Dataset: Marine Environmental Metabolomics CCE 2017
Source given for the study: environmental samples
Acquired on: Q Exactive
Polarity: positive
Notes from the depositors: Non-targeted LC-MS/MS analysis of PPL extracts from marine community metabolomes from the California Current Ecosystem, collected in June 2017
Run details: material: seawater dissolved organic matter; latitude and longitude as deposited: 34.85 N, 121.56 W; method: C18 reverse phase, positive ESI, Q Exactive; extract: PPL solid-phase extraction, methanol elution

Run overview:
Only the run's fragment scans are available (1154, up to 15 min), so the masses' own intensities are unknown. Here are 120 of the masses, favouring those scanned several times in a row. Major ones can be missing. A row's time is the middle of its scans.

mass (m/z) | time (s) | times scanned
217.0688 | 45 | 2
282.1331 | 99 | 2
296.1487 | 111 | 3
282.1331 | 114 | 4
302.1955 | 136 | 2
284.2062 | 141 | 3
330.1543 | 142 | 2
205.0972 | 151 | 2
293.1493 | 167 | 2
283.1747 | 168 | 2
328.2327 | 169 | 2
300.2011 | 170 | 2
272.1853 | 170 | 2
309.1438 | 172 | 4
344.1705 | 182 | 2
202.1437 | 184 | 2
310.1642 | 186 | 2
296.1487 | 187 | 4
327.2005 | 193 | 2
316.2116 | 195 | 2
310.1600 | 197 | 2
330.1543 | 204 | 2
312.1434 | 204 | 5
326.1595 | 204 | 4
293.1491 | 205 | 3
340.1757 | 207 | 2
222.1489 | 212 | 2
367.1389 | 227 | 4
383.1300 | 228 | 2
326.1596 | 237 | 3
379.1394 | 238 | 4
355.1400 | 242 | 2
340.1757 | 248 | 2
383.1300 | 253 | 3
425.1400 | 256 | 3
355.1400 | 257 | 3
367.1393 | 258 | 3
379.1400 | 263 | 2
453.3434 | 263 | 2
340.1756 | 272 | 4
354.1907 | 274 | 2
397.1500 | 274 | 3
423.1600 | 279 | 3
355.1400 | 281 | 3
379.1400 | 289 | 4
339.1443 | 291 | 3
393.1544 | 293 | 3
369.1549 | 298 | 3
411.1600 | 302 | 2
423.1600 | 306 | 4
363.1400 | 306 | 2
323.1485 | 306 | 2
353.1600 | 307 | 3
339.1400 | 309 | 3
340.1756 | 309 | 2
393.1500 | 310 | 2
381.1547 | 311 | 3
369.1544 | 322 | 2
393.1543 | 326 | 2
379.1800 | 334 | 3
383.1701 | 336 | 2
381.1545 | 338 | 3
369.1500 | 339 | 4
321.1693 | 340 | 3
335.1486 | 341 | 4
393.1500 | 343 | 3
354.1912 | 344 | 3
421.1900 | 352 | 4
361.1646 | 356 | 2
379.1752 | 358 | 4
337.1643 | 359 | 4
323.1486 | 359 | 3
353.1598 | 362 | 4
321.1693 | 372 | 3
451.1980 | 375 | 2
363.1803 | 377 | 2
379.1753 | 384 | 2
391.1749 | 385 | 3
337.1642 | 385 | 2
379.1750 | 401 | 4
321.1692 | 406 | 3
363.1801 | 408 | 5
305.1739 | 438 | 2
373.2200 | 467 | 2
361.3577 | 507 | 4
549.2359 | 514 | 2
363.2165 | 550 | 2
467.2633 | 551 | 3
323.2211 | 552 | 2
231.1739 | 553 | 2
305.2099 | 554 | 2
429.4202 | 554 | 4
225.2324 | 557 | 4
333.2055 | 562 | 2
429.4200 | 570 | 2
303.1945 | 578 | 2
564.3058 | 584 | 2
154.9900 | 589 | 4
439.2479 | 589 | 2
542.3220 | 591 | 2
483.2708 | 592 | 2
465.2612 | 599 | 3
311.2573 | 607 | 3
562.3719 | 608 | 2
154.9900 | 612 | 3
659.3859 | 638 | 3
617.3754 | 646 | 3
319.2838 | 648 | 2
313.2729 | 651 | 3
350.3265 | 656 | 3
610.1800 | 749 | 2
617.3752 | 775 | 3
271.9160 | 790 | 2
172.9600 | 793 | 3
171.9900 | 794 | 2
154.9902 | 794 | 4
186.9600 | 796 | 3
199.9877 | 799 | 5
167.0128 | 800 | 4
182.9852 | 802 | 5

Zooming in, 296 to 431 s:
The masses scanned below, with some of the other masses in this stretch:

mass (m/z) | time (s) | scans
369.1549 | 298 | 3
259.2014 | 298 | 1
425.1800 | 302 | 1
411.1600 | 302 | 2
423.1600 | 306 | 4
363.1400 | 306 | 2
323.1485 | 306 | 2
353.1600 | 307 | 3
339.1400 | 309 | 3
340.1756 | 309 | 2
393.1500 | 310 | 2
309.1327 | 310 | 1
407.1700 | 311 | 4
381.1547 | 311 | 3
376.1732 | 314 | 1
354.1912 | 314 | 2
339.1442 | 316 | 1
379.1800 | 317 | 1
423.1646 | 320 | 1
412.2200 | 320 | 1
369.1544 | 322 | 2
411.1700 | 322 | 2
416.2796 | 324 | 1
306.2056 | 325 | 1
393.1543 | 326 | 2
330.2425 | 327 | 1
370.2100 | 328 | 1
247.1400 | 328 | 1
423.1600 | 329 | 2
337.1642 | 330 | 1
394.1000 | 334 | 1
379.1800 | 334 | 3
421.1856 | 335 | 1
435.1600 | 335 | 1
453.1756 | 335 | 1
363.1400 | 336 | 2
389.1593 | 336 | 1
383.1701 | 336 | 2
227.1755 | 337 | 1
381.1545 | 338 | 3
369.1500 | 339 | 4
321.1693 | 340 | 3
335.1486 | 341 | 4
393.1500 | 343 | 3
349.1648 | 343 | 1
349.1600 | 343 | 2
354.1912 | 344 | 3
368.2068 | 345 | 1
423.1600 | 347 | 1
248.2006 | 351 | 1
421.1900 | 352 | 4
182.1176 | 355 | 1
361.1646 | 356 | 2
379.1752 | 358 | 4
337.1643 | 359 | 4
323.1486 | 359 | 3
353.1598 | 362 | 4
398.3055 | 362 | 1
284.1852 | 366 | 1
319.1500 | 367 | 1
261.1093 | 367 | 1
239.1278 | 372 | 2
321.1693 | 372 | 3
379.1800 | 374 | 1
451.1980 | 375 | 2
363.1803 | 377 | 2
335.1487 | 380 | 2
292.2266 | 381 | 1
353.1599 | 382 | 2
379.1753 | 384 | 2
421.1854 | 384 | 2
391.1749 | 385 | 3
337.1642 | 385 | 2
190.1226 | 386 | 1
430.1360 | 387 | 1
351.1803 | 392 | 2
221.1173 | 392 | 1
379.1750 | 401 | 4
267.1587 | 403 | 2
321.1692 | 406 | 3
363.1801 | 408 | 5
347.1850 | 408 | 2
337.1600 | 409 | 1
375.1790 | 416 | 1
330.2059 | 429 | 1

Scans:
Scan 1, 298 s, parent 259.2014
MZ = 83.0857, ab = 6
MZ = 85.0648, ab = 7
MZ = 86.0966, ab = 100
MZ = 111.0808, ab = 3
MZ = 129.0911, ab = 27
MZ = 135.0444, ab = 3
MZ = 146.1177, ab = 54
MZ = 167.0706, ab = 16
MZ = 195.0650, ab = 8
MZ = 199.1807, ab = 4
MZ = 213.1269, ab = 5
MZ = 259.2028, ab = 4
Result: Ion C13H27N2O3+, likely [M+H]+ of C13H26N2O3; structure open. Class: Carboxylic acids and derivatives.
Annotated peaks: 259.2028 C13H27N2O3+ precursor | 146.1177 C7H16NO2+ | 129.0911 C7H13O2+ | 86.0966 C5H12N+ | 85.0648 C5H9O+ | 83.0857 C6H11+

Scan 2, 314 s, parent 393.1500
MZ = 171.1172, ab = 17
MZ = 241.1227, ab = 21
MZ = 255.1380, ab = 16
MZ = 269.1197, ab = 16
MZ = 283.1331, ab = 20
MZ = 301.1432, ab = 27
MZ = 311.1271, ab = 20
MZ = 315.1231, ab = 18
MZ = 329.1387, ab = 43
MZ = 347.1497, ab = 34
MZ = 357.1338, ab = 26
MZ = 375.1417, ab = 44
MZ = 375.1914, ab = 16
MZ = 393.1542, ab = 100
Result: Probably not a sample metabolite as such: calcium adduct ion, CaC15H31NO6S+.

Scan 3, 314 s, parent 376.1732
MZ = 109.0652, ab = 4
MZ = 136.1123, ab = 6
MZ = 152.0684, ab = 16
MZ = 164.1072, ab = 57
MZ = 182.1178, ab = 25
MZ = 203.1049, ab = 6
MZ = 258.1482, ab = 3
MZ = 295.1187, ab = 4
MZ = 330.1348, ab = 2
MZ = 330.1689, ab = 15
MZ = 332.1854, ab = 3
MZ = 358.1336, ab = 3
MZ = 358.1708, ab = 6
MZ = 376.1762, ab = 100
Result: Ion C18H27NNaO6+, likely [M+Na]+ of C18H27NO6; structure open.
Annotated peaks: 376.1762 C18H27NNaO6+ precursor | 330.1689 C17H25NNaO4+ | 295.1187 C15H19O6+ | 258.1482 C16H20NO2+ | 203.1049 C11H16NaO2+ | 182.1178 C10H16NO2+ | 164.1072 C10H14NO+ | 152.0684 C6H11NNaO2+ | 136.1123 C9H14N+ | 109.0652 C7H9O+

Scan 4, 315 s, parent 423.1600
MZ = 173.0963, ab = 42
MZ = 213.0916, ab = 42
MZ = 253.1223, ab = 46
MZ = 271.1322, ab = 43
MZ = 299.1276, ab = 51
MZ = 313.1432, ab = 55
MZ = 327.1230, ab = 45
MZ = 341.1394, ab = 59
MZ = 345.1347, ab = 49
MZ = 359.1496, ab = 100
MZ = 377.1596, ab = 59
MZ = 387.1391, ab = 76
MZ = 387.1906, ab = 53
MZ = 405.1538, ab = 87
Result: Probably not a sample metabolite as such: calcium adduct ion, CaC16H33NO7S+. A better scan would help confirm this.

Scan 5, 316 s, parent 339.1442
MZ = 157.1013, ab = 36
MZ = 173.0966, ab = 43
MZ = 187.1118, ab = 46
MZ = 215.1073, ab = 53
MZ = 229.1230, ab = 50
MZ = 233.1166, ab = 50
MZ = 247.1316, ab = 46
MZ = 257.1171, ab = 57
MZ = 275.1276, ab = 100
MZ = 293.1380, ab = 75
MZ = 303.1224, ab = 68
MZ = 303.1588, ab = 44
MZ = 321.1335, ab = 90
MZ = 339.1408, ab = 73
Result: Neutral losses: H2O to 321.1335, 2 H2O to 303.1224, CH2O2 to 293.1380, CH2O2 + H2O to 275.1276. Formula candidates: C17H23O7+, score 0.89. Top candidate: [M+H]+ of C17H22O7. If C17H23O7+: assigned ions: 321.1335 C17H21O6+, 303.1224 C17H19O5+, 293.1380 C16H21O5+, 275.1276 C16H19O4+, 257.1171 C16H17O3+, 233.1166 C14H17O3+, 229.1230 C15H17O2+, 215.1073 C14H15O2+, 187.1118 C13H15O+, 173.0966 C12H13O+, 157.1013 C12H13+. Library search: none. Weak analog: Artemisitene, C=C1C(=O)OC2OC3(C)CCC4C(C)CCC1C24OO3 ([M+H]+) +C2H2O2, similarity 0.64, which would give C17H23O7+.

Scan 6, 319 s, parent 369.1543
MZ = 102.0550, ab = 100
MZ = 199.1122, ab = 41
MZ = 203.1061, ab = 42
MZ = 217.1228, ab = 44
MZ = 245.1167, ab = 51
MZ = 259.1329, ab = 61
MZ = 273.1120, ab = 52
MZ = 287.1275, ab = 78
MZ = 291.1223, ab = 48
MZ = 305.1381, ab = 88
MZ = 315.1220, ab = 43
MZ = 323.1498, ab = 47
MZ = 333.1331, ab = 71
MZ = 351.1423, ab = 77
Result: Ion C18H25O8+, likely [M+H]+ of C18H24O8; structure open.
Annotated peaks: 333.1331 C18H21O6+ | 323.1498 C17H23O6+ | 315.1220 C18H19O5+ | 305.1381 C17H21O5+ | 291.1223 C16H19O5+ | 287.1275 C17H19O4+ | 273.1120 C16H17O4+ | 259.1329 C16H19O3+ | 245.1167 C15H17O3+ | 217.1228 C14H17O2+ | 203.1061 C13H15O2+ | 199.1122 C14H15O+

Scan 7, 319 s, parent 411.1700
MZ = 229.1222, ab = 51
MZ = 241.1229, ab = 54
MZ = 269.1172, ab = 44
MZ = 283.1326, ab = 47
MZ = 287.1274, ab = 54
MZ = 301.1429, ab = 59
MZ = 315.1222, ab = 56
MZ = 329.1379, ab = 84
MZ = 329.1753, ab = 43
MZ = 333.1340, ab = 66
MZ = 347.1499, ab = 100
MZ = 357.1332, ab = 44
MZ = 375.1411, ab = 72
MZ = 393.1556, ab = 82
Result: Probably not a sample metabolite as such: calcium adduct ion, CaC16H34NO6Cl+. A better scan would help confirm this.

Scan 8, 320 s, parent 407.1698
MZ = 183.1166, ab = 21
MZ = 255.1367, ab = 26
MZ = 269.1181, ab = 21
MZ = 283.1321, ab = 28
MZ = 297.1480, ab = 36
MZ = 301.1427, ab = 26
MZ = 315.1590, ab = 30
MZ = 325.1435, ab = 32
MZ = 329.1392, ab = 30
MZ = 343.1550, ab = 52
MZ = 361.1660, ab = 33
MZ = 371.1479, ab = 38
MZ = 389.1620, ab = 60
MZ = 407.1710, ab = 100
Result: Ion C21H27O8+, likely [M+H]+ of C21H26O8; structure open.
Annotated peaks: 407.1710 C21H27O8+ precursor | 371.1479 C21H23O6+ | 361.1660 C20H25O6+ | 343.1550 C20H23O5+ | 329.1392 C19H21O5+ | 325.1435 C20H21O4+ | 315.1590 C19H23O4+ | 301.1427 C18H21O4+ | 297.1480 C19H21O3+ | 283.1321 C18H19O3+ | 269.1181 C17H17O3+ | 183.1166 C14H15+

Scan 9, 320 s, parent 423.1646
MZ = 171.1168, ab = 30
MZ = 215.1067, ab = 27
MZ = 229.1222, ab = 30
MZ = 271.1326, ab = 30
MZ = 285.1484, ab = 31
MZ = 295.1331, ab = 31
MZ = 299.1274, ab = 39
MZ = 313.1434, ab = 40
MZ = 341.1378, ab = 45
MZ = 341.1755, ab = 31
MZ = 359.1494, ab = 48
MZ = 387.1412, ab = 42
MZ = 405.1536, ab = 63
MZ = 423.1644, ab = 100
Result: Ion C21H27O9+, likely [M+H]+ of C21H26O9; structure open.
Annotated peaks: 423.1644 C21H27O9+ precursor | 405.1536 C21H25O8+ | 359.1494 C20H23O6+ | 341.1378 C20H21O5+ | 313.1434 C19H21O4+ | 299.1274 C18H19O4+ | 295.1331 C19H19O3+ | 285.1484 C18H21O3+ | 271.1326 C17H19O3+ | 229.1222 C15H17O2+ | 215.1067 C14H15O2+ | 171.1168 C13H15+

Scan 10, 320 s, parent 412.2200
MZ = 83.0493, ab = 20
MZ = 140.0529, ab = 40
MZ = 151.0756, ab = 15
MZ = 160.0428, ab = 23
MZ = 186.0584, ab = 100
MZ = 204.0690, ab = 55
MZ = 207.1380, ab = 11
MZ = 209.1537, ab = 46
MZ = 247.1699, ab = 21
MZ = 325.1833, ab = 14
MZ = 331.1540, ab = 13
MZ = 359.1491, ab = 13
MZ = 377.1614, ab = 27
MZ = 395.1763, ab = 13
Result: Small ions: 83.0493 C5H7O+. No confident formula. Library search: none.

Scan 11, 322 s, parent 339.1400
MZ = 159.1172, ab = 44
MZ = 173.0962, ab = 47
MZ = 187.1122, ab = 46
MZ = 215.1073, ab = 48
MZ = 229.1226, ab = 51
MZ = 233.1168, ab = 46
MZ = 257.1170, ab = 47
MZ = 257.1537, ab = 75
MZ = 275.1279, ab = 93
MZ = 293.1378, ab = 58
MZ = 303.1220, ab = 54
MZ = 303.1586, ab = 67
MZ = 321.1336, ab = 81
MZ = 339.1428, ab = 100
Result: Probably not a sample metabolite as such: calcium adduct ion, CaC17H28O2Cl+.

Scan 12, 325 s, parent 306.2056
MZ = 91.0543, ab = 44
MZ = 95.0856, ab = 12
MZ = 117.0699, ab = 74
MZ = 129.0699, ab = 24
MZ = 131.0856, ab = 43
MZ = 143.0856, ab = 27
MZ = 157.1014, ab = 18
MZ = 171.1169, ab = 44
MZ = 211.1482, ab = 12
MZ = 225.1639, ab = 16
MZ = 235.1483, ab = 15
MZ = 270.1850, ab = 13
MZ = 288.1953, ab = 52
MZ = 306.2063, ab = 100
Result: Ion formula probably C18H28NO3+.
Annotated peaks: 306.2063 C18H28NO3+ precursor | 288.1953 C18H26NO2+ | 270.1850 C18H24NO+ | 235.1483 C18H19+ | 225.1639 C17H21+ | 211.1482 C16H19+ | 171.1169 C13H15+ | 157.1014 C12H13+ | 143.0856 C11H11+ | 131.0856 C10H11+ | 129.0699 C10H9+ | 117.0699 C9H9+ | 95.0856 C7H11+ | 91.0543 C7H7+

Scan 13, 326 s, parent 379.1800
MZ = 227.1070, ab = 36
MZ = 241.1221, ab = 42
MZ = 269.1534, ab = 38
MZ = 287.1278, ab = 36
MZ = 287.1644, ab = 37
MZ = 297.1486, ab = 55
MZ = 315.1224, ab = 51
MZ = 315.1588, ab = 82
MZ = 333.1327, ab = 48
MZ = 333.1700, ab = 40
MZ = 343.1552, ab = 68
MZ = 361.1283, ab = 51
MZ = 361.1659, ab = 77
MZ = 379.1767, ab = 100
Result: Probably not a sample metabolite as such: calcium adduct ion, CaC16H34NO4Cl+.

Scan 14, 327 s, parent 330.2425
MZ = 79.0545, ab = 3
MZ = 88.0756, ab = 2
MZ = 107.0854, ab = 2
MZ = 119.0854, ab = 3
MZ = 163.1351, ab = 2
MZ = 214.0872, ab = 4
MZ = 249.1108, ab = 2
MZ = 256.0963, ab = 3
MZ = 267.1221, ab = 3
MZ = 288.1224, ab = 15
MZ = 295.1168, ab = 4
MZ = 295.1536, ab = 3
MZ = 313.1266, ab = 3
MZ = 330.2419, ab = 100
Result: Ion formula probably C21H32NO2+. A better scan would help confirm this.

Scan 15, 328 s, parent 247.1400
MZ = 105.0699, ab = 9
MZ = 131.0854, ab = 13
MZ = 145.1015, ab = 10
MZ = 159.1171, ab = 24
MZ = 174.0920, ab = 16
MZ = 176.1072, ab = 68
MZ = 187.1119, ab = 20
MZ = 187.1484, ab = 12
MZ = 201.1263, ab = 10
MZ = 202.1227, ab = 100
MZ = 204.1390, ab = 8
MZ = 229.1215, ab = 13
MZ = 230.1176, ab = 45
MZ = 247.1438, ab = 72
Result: Small ions: 105.0699 C8H9+. No confident formula. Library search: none.

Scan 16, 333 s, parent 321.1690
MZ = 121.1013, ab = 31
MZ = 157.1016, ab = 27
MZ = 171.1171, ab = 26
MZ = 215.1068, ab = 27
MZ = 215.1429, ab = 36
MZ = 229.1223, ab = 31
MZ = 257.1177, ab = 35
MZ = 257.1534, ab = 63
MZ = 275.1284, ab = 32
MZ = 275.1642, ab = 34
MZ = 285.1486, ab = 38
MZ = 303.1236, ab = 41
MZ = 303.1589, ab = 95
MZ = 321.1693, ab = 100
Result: Ion C18H25O5+, likely [M+H]+ of C18H24O5; structure open.
Annotated peaks: 321.1693 C18H25O5+ precursor | 303.1589 C18H23O4+ | 285.1486 C18H21O3+ | 275.1642 C17H23O3+ | 275.1284 C16H19O4+ | 257.1534 C17H21O2+ | 257.1177 C16H17O3+ | 229.1223 C15H17O2+ | 215.1429 C15H19O+ | 215.1068 C14H15O2+ | 171.1171 C13H15+ | 157.1016 C12H13+ | 121.1013 C9H13+

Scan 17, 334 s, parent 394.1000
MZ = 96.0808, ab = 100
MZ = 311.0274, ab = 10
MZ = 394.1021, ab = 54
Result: Small ions: 96.0808 C6H10N+. Formula candidates: C13H21N3O9P+, score 0.10. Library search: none.

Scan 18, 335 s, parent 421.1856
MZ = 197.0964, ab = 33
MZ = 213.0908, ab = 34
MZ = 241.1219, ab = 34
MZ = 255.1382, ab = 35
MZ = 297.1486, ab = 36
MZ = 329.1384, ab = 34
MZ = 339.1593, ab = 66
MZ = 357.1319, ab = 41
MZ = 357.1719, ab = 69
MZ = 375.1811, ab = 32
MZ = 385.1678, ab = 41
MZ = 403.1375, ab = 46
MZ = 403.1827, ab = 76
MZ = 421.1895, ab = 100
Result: Ion C22H29O8+, likely [M+H]+ of C22H28O8; structure open.
Annotated peaks: 421.1895 C22H29O8+ precursor | 375.1811 C21H27O6+ | 339.1593 C21H23O4+ | 329.1384 C19H21O5+ | 297.1486 C19H21O3+ | 255.1382 C17H19O2+ | 241.1219 C16H17O2+ | 213.0908 C14H13O2+ | 197.0964 C14H13O+

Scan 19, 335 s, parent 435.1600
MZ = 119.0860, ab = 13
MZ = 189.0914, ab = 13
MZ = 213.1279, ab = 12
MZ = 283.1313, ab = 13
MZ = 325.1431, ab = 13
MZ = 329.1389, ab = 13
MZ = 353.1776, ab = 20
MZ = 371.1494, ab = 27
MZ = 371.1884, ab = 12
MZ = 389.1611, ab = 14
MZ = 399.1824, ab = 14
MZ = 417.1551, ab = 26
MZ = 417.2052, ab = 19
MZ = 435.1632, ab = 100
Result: Small ions: 119.0860 C9H11+. No confident formula. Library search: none.

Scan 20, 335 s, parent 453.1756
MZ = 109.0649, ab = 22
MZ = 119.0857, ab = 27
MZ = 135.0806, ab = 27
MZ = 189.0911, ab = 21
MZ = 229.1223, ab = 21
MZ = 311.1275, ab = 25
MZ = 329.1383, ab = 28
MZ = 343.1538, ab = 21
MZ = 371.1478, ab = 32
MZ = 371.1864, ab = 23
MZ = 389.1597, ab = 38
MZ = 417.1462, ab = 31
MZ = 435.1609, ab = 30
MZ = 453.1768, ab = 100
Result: Ion C22H29O10+, likely [M+H]+ of C22H28O10; structure open.
Annotated peaks: 453.1768 C22H29O10+ precursor | 389.1597 C21H25O7+ | 371.1478 C21H23O6+ | 343.1538 C20H23O5+ | 329.1383 C19H21O5+ | 311.1275 C19H19O4+ | 229.1223 C15H17O2+ | 189.0911 C12H13O2+ | 135.0806 C9H11O+ | 119.0857 C9H11+ | 109.0649 C7H9O+

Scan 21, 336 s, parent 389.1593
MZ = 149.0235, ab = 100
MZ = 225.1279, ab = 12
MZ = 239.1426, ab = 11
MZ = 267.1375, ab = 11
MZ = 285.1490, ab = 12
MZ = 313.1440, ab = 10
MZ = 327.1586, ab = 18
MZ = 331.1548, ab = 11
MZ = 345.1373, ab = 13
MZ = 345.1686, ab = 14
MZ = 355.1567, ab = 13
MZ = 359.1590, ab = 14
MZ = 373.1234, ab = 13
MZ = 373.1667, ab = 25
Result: Composition C21H25O7+; not identified further. A better scan would help confirm this.
Annotated peaks: 345.1686 C20H25O5+ | 331.1548 C19H23O5+ | 327.1586 C20H23O4+ | 313.1440 C19H21O4+ | 285.1490 C18H21O3+ | 267.1375 C18H19O2+ | 239.1426 C17H19O+ | 225.1279 C16H17O+ | 149.0235 C8H5O3+

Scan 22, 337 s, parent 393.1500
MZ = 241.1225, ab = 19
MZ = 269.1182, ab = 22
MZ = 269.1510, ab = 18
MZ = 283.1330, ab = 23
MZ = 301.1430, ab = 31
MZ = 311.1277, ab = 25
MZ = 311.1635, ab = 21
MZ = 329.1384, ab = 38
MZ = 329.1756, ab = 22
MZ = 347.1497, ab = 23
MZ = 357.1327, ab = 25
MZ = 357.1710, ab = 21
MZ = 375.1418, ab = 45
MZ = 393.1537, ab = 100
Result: Probably not a sample metabolite as such: calcium adduct ion, CaC15H31NO6S+.

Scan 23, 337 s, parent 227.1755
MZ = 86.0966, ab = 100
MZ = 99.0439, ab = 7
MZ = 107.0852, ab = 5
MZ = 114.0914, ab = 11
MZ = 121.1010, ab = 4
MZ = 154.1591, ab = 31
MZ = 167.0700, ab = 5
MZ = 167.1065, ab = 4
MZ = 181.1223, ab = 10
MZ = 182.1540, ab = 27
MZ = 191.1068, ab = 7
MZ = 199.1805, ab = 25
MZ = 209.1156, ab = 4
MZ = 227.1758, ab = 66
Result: Ion C12H23N2O2+, likely [M+H]+ of C12H22N2O2; structure open.
Annotated peaks: 227.1758 C12H23N2O2+ precursor | 199.1805 C11H23N2O+ | 182.1540 C11H20NO+ | 181.1223 C11H17O2+ | 154.1591 C10H20N+ | 114.0914 C6H12NO+ | 107.0852 C8H11+ | 99.0439 C5H7O2+ | 86.0966 C5H12N+
Chance of each structure for C12H22N2O2 [M+H]+: Cyclo(L-leucyl-leucyl), CC(C)CC1NC(=O)C(CC(C)C)NC1=O (0.44) | Cyclo-(Leu-Ile), CCC(C)C1N=C(O)C(CC(C)C)N=C1O (0.10) | cyclo(L-isoleucyl-isoleucyl), CCC(C)C1NC(=O)C(C(C)CC)NC1=O (0.06) | none of these (0.40)

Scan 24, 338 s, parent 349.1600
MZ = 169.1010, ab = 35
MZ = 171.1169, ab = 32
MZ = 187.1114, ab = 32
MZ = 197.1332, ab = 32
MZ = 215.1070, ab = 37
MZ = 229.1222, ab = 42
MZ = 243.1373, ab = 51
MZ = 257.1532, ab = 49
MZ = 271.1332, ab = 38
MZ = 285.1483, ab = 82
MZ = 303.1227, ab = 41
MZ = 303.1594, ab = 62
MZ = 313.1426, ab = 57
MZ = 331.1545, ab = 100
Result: Small ions: 171.1169 C13H15+, 169.1010 C13H13+. No confident formula. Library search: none.

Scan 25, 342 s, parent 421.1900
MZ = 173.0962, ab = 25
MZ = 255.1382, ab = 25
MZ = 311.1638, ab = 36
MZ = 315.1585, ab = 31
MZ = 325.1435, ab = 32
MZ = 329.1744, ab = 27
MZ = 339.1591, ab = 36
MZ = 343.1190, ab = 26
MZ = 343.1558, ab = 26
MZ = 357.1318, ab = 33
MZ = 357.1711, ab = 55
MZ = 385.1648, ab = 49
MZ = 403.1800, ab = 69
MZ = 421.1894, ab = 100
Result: Neutral losses: H2O to 403.1800. No confident formula. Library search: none.

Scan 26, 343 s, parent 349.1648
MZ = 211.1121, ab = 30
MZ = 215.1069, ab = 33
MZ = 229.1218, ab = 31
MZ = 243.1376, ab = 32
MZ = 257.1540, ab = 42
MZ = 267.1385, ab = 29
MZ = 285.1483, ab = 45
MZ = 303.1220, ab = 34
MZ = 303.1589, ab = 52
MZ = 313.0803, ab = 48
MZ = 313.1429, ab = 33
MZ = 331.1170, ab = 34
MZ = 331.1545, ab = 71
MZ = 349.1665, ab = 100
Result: Ion C19H25O6+, likely [M+H]+ of C19H24O6; structure open.
Annotated peaks: 349.1665 C19H25O6+ precursor | 331.1545 C19H23O5+ | 313.1429 C19H21O4+ | 303.1589 C18H23O4+ | 303.1220 C17H19O5+ | 285.1483 C18H21O3+ | 267.1385 C18H19O2+ | 257.1540 C17H21O2+ | 243.1376 C16H19O2+ | 229.1218 C15H17O2+ | 215.1069 C14H15O2+ | 211.1121 C15H15O+

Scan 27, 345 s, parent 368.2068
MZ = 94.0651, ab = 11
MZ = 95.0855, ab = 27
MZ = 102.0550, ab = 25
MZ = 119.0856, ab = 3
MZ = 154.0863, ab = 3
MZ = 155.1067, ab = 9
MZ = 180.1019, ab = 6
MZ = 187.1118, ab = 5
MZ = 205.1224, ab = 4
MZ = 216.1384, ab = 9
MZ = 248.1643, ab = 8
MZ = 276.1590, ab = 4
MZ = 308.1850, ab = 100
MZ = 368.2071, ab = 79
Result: Ion C19H30NO6+, likely [M+H]+ of C19H29NO6; structure open.
Annotated peaks: 368.2071 C19H30NO6+ precursor | 308.1850 C17H26NO4+ | 276.1590 C16H22NO3+ | 248.1643 C15H22NO2+ | 216.1384 C14H18NO+ | 205.1224 C13H17O2+ | 187.1118 C13H15O+ | 180.1019 C10H14NO2+ | 155.1067 C9H15O2+ | 102.0550 C4H8NO2+ | 95.0855 C7H11+ | 94.0651 C6H8N+

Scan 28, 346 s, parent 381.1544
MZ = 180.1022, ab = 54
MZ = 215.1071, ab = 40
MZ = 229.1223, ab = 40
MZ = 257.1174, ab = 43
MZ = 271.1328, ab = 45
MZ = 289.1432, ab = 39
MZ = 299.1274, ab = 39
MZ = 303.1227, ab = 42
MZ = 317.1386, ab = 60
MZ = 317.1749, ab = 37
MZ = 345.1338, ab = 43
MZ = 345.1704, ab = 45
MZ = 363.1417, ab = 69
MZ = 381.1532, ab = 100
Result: Ion C19H25O8+, likely [M+H]+ of C19H24O8; structure open.
Annotated peaks: 381.1532 C19H25O8+ precursor | 345.1338 C19H21O6+ | 317.1386 C18H21O5+ | 303.1227 C17H19O5+ | 299.1274 C18H19O4+ | 289.1432 C17H21O4+ | 271.1328 C17H19O3+ | 257.1174 C16H17O3+ | 229.1223 C15H17O2+ | 215.1071 C14H15O2+

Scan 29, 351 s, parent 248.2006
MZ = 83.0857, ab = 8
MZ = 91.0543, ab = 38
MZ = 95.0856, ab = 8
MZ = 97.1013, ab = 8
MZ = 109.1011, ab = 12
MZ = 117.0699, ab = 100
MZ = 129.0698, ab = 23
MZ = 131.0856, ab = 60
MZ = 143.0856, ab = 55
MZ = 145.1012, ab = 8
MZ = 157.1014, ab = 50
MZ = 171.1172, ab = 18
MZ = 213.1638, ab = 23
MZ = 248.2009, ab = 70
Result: Composition C16H26NO+; not identified further.
Annotated peaks: 248.2009 C16H26NO+ precursor | 213.1638 C16H21+ | 171.1172 C13H15+ | 131.0856 C10H11+ | 129.0698 C10H9+ | 117.0699 C9H9+ | 109.1011 C8H13+ | 97.1013 C7H13+ | 95.0856 C7H11+ | 91.0543 C7H7+ | 83.0857 C6H11+

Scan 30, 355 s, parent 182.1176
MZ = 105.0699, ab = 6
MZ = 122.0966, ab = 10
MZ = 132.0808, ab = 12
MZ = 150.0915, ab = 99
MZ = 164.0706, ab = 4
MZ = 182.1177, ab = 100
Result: Composition C10H16NO2+; not identified further. Class: Pyridines and derivatives.
Annotated peaks: 182.1177 C10H16NO2+ precursor | 150.0915 C9H12NO+ | 132.0808 C9H10N+ | 122.0966 C8H12N+ | 105.0699 C8H9+

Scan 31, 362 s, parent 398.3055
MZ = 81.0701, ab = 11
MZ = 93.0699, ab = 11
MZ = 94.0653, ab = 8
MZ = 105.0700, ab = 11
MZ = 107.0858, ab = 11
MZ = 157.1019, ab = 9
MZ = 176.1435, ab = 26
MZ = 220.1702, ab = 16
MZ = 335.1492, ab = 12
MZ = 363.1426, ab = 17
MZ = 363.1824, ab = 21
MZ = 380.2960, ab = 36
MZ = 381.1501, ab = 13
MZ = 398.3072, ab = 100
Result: Composition C26H40NO2+; not identified further.
Annotated peaks: 398.3072 C26H40NO2+ precursor | 380.2960 C26H38NO+ | 220.1702 C14H22NO+ | 176.1435 C12H18N+ | 157.1019 C12H13+ | 107.0858 C8H11+ | 105.0700 C8H9+ | 94.0653 C6H8N+ | 93.0699 C7H9+ | 81.0701 C6H9+

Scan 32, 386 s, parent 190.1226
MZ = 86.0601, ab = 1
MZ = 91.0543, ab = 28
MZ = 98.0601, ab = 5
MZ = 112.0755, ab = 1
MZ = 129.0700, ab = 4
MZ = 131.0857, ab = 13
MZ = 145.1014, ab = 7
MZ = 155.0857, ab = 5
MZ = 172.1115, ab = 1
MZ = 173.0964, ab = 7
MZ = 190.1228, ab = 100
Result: Ion C12H16NO+, likely [M+H]+ of C12H15NO; structure open.
Annotated peaks: 190.1228 C12H16NO+ precursor | 173.0964 C12H13O+ | 155.0857 C12H11+ | 131.0857 C10H11+ | 129.0700 C10H9+ | 98.0601 C5H8NO+ | 91.0543 C7H7+ | 86.0601 C4H8NO+

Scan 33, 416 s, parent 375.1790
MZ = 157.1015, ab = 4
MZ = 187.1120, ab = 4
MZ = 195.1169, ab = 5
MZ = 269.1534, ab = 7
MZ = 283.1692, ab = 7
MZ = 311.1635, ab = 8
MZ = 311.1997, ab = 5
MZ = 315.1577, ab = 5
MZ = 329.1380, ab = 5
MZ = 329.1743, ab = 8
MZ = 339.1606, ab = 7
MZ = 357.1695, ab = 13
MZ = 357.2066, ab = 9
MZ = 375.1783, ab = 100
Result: Composition C21H27O6+; not identified further.
Annotated peaks: 375.1783 C21H27O6+ precursor | 357.1695 C21H25O5+ | 339.1606 C21H23O4+ | 329.1743 C20H25O4+ | 329.1380 C19H21O5+ | 311.1635 C20H23O3+ | 283.1692 C19H23O2+ | 269.1534 C18H21O2+ | 195.1169 C15H15+ | 187.1120 C13H15O+ | 157.1015 C12H13+

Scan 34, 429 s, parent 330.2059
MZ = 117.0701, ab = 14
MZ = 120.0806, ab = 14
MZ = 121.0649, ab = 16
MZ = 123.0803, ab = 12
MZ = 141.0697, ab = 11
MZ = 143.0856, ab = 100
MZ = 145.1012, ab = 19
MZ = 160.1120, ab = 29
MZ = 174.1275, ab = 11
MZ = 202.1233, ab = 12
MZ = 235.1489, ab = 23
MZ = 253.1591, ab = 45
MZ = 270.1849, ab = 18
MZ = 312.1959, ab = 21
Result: Composition C20H28NO3+; not identified further.
Annotated peaks: 312.1959 C20H26NO2+ | 270.1849 C18H24NO+ | 253.1591 C18H21O+ | 235.1489 C18H19+ | 202.1233 C13H16NO+ | 174.1275 C12H16N+ | 160.1120 C11H14N+ | 143.0856 C11H11+ | 141.0697 C11H9+ | 123.0803 C8H11O+ | 121.0649 C8H9O+ | 120.0806 C8H10N+ | 117.0701 C9H9+

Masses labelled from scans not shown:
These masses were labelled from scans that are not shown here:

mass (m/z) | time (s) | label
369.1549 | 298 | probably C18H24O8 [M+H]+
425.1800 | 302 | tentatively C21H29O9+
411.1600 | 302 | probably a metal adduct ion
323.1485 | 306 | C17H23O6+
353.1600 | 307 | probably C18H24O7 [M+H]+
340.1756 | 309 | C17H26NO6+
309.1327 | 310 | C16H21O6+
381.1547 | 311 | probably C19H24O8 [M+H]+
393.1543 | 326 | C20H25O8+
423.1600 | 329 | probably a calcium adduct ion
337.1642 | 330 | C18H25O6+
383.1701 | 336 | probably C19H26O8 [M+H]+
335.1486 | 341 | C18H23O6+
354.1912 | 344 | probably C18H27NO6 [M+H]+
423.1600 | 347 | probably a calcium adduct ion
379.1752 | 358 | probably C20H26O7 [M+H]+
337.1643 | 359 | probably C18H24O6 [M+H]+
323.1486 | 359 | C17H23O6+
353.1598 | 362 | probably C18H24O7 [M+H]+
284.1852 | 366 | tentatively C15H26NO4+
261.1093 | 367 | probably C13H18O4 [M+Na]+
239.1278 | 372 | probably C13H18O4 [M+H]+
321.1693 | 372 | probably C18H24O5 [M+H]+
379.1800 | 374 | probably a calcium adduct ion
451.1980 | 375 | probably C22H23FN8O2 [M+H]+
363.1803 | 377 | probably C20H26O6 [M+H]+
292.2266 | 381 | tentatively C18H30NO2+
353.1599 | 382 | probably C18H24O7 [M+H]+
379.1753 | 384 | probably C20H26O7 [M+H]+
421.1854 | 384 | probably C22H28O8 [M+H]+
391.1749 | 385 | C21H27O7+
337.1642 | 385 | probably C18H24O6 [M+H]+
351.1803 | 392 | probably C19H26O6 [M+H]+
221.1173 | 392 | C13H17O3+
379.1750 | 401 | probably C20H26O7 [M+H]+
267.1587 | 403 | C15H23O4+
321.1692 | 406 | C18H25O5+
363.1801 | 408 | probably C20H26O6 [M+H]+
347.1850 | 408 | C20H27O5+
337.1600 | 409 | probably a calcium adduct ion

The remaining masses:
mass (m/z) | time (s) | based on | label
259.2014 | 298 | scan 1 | probably C13H26N2O3 [M+H]+
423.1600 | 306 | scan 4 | probably a calcium adduct ion
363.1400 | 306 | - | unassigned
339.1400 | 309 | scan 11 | probably a calcium adduct ion
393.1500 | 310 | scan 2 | probably a calcium adduct ion
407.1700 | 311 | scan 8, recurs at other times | probably C21H26O8 [M+H]+ (perhaps background, or a peak's tail)
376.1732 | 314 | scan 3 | probably C18H27NO6 [M+Na]+
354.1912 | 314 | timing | probably [M+H]+ of the molecule that gives 376.1732 (C18H27NO6)
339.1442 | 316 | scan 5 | unassigned
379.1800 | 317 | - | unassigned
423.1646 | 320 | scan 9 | probably C21H26O9 [M+H]+
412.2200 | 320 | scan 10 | unassigned
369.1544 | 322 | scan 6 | probably C18H24O8 [M+H]+
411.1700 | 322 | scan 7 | probably a calcium adduct ion
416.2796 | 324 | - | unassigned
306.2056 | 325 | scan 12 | tentatively C18H28NO3+
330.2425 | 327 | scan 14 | tentatively C21H32NO2+
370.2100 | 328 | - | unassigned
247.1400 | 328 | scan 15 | unassigned
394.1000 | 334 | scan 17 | unassigned
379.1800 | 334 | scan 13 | probably a calcium adduct ion
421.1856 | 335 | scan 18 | probably C22H28O8 [M+H]+
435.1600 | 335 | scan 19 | unassigned
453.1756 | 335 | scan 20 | probably C22H28O10 [M+H]+
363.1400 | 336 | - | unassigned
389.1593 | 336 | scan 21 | probably C21H25O7+
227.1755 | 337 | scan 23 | probably C12H22N2O2 [M+H]+
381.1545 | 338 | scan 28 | probably C19H24O8 [M+H]+
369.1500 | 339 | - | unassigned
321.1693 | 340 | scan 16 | probably C18H24O5 [M+H]+
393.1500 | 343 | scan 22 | probably a calcium adduct ion
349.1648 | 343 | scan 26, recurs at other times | probably C19H24O6 [M+H]+ (perhaps background, or a peak's tail)
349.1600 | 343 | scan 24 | unassigned
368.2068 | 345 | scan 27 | probably C19H29NO6 [M+H]+
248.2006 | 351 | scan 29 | C16H26NO+
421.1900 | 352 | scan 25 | unassigned
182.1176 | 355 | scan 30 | C10H16NO2+
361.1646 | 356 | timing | probably [M+H-H2O]+ of the molecule that gives 379.1752 (C20H26O7)
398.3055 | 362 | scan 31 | C26H40NO2+
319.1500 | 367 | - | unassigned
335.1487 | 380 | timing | probably [M+H-H2O]+ of the molecule that gives 353.1599 (C18H24O7)
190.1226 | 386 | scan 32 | probably C12H15NO [M+H]+
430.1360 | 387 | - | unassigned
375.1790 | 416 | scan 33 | C21H27O6+
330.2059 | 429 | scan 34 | C20H28NO3+

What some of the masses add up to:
- At 314 s, 2 masses probably come from one molecule, C18H27NO6: 376.1732 [M+Na]+ and 354.1912 [M+H]+.
- At 358 s, 2 masses probably come from one molecule, C20H26O7: 379.1752 [M+H]+ and 361.1646 [M+H-H2O]+.
- At 382 s, 2 masses probably come from one molecule, C18H24O7: 353.1599 [M+H]+ and 335.1487 [M+H-H2O]+.